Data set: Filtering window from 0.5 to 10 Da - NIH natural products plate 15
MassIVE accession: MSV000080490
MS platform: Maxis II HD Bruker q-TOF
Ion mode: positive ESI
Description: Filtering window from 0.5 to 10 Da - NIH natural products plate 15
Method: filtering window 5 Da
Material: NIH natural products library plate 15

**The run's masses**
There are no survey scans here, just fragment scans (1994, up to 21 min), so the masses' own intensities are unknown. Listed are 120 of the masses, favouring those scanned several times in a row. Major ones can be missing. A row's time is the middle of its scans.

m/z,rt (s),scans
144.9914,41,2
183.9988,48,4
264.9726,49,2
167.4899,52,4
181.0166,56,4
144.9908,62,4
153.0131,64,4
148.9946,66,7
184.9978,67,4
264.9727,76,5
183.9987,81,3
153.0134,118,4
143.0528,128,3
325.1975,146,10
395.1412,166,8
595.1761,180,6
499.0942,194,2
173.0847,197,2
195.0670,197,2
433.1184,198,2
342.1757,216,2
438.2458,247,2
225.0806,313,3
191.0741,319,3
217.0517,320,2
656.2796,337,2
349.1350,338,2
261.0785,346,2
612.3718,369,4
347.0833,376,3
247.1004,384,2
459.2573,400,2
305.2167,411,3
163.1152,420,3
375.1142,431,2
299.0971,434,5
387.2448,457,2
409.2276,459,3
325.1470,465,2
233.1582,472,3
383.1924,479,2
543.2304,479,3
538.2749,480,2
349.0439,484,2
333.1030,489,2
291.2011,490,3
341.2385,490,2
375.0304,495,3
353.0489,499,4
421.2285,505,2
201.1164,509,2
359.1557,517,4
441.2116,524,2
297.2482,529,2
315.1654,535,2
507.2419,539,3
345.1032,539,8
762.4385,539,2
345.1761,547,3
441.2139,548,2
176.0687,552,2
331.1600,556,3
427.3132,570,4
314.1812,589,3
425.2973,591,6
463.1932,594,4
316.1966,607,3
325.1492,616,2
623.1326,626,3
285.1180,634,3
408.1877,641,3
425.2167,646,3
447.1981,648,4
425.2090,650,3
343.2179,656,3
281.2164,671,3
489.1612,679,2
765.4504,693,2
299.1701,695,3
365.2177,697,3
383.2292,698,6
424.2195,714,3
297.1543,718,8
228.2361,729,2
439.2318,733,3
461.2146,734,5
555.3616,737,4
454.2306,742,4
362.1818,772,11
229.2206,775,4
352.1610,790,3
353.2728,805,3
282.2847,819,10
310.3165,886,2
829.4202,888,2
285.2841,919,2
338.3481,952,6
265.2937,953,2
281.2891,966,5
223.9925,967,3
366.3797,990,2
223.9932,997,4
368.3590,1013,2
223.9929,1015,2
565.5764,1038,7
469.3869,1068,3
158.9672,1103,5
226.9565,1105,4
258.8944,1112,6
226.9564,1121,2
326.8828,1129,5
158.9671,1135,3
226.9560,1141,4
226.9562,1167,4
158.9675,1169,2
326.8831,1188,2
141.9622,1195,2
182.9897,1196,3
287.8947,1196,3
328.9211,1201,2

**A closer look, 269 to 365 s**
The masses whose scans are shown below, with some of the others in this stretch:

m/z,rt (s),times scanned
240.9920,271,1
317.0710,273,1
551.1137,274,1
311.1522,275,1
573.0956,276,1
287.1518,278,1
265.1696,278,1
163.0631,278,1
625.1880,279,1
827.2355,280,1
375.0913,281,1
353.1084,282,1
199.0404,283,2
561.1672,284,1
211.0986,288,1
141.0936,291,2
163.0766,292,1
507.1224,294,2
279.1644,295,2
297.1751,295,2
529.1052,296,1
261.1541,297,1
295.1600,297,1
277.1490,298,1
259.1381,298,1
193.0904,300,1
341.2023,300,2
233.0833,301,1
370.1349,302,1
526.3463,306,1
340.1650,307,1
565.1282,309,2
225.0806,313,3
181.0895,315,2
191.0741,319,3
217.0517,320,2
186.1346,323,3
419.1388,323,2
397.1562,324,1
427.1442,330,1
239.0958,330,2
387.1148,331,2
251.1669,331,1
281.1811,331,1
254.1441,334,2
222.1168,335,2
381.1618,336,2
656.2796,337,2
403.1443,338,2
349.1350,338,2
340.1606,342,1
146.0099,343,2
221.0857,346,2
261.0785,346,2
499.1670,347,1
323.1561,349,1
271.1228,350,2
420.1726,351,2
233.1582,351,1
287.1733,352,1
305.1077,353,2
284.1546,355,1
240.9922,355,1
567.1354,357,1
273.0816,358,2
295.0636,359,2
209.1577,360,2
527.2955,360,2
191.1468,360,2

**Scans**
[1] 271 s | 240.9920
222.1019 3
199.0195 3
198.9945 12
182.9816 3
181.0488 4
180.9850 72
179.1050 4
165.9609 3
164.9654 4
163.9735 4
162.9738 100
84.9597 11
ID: Likely inorganic or metal-containing ion. (p = 0.80)

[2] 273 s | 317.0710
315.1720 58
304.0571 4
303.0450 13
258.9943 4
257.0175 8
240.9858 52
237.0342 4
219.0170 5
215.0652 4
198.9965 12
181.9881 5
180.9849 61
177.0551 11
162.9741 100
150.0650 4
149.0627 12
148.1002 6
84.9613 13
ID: Likely inorganic or metal-containing ion. (p = 0.80)

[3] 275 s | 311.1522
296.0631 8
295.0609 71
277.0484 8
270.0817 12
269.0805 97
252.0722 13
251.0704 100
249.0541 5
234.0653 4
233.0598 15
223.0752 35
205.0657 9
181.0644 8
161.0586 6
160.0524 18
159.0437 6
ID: Likely metal adduct ion. (p = 0.57)

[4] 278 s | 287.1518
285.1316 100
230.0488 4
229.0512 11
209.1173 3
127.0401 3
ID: Ranked ion formulas (unconfirmed): C14H23O6+ 0.15.

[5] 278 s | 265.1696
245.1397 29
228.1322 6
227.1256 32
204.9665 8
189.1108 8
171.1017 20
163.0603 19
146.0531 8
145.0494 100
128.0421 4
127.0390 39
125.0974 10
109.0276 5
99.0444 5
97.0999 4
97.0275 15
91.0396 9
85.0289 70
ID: No annotation.

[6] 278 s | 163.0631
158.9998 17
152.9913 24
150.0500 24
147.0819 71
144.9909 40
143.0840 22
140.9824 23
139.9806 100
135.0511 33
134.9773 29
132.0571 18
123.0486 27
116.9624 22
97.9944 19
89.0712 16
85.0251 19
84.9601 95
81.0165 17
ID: Small ions: 89.0712 C3H9N2O+.

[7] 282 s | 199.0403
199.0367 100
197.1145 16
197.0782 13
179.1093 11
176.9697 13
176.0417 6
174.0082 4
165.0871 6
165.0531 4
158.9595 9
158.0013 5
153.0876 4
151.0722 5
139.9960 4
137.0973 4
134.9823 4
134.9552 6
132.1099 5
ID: No confident match or formula.

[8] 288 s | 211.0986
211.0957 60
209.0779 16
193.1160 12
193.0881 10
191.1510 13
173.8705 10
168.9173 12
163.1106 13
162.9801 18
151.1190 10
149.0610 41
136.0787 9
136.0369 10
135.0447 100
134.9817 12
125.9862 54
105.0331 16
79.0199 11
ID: Tentative composition C11H15O4+.

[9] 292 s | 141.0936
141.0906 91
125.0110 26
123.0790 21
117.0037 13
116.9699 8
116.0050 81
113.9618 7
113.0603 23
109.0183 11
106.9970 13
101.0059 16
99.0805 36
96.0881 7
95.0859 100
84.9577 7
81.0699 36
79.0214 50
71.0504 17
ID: Small ions: 71.0504 C4H7O+.

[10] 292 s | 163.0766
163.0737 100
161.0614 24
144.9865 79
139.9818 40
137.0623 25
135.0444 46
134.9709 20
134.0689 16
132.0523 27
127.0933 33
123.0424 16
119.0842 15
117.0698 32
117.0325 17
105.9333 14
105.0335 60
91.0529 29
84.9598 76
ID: Mass differences fit C2H4 to 135.0444, CH2O2 to 117.0698. Small ions: 117.0698 C9H9+.

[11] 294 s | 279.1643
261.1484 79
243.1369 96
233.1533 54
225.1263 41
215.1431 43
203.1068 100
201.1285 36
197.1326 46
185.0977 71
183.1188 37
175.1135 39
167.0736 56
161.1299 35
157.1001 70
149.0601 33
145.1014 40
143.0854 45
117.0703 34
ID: Small ions: 145.1014 C11H13+, 117.0703 C9H9+.

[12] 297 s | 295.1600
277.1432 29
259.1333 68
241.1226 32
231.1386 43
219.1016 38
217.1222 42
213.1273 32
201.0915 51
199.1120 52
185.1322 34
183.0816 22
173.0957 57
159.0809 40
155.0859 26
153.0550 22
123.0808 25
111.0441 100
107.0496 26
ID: Reads as calcium adduct ion (CaC15H27O3+). (p = 0.51)

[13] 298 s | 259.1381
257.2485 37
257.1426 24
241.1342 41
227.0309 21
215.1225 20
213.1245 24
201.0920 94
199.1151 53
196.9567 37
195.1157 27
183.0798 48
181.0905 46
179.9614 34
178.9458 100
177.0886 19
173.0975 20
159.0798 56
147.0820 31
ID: Mass differences fit C2H4O2 to 199.1151, C6H6 to 181.0905.

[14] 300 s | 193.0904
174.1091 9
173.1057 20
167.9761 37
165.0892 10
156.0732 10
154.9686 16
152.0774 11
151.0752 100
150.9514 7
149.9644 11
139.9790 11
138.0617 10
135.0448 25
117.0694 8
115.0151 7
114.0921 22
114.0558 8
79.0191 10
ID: Unknown.

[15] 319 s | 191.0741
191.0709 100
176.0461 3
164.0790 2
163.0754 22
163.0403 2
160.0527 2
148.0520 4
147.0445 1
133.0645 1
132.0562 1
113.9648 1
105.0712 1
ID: The ion is C11H11O3+. (p = 0.92).
Peak formulas, by exact mass: m/z 163.0403 C9H7O3+ (loss of C2H4); m/z 163.0754 C10H11O2+ (loss of CO); m/z 191.0709 precursor

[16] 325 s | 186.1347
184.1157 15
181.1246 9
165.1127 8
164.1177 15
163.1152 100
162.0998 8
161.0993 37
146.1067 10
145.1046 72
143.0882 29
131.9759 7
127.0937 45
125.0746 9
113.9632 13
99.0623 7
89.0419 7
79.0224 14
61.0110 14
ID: Unassigned.

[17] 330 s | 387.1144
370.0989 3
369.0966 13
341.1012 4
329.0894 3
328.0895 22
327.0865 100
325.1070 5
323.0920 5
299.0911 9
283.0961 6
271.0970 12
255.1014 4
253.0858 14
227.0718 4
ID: The ion is best explained as C16H13F2N8O2+.
Peak formulas, by exact mass: m/z 283.0961 C13H11N6O2+

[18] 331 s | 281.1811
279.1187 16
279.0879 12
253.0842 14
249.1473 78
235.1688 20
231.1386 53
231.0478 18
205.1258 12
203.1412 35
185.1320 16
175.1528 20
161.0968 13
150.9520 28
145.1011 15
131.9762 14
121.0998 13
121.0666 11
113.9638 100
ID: No annotation.

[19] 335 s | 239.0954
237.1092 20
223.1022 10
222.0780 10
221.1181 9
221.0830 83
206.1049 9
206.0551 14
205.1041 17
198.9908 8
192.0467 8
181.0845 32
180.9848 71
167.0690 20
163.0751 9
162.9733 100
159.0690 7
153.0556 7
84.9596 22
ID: Mass differences fit H2O to 221.0830.

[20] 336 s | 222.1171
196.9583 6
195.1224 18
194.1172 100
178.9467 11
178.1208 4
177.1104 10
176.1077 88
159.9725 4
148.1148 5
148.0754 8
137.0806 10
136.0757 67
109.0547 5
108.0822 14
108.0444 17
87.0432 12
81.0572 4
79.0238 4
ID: No annotation.

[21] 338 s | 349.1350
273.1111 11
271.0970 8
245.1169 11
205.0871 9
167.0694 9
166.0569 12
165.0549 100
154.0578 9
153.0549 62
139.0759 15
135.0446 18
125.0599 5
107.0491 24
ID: Ranked ion formulas (unconfirmed): C16H21N4O3S+ 0.47.

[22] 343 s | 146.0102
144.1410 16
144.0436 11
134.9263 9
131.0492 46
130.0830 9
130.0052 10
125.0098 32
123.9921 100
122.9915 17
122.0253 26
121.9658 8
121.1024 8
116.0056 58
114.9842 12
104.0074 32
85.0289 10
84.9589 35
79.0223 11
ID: Not annotated.

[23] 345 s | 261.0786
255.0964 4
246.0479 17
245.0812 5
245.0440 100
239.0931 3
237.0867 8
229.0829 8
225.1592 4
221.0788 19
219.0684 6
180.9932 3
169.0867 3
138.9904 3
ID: Likely metal adduct ion. (p = 0.61)

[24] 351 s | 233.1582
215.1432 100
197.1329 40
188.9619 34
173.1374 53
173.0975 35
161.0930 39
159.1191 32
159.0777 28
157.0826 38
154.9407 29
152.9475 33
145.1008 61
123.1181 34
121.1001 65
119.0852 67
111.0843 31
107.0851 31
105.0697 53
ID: Mass differences fit C2H4O2 to 173.1374.

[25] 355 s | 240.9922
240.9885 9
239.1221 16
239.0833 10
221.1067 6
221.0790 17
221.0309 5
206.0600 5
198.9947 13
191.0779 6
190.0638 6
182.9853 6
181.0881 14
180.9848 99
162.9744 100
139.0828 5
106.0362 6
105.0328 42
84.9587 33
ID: Likely inorganic or metal-containing ion. (p = 0.80)

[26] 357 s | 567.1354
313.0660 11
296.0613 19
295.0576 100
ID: Ranked ion formulas (unconfirmed): C20H27N2O17+ 0.14.

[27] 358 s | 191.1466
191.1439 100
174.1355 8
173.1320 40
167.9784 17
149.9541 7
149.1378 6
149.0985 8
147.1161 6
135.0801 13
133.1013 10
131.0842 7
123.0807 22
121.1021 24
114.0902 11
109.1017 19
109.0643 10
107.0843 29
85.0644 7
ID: Mass differences fit C3H6 to 149.0985.

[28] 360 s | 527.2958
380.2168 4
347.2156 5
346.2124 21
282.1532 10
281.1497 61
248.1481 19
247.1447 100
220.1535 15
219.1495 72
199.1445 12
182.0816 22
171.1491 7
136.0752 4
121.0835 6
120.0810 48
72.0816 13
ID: Ranked ion formulas (unconfirmed): C30H43N2O4S+ 0.09. Small ions: 120.0810 C8H10N+, 72.0816 C4H10N+. Often a marker: 120.0810 (phenylalanine immonium); isomers are possible.

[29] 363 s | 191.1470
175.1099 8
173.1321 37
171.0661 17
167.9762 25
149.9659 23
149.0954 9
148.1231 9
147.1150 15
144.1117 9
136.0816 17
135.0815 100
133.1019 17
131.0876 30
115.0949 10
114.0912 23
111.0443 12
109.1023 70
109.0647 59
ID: No annotation.

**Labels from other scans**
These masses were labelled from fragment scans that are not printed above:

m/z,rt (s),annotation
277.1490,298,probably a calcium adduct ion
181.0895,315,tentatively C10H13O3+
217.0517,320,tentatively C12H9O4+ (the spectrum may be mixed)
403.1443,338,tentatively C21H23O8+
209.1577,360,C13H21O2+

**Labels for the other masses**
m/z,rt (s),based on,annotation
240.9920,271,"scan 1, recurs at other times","probably an inorganic or metal-containing ion (perhaps background, or a peak's tail)"
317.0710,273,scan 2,probably an inorganic or metal-containing ion
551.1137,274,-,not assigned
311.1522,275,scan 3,probably a metal adduct ion
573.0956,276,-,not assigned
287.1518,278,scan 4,not assigned
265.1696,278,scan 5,not assigned
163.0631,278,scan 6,not assigned
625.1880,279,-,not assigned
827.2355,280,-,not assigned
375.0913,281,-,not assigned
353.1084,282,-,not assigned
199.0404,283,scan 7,not assigned
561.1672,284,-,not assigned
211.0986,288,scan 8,tentatively C11H15O4+
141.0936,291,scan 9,not assigned
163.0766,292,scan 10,not assigned
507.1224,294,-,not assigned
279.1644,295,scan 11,not assigned
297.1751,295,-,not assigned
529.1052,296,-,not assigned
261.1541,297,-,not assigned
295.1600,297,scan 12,probably a calcium adduct ion
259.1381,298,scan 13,not assigned
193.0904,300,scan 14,not assigned
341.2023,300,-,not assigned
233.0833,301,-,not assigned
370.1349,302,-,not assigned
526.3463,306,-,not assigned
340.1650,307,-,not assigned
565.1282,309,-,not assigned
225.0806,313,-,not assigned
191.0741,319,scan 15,C11H11O3+
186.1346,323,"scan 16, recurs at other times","not assigned (perhaps background, or a peak's tail)"
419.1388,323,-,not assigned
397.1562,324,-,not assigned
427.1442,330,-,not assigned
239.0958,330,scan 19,not assigned
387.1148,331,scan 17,C16H13F2N8O2+
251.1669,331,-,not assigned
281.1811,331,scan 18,not assigned
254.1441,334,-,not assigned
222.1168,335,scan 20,not assigned
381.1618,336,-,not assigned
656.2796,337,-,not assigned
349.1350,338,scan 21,not assigned
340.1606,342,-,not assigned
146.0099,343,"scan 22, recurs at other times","not assigned (perhaps background, or a peak's tail)"
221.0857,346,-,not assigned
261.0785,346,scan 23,probably a metal adduct ion
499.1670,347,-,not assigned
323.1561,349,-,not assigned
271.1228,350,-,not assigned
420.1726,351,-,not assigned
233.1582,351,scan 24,not assigned
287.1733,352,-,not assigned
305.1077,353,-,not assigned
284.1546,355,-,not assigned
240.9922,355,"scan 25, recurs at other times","probably an inorganic or metal-containing ion (perhaps background, or a peak's tail)"
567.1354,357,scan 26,not assigned
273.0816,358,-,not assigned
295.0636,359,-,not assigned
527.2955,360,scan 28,not assigned
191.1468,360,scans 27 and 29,not assigned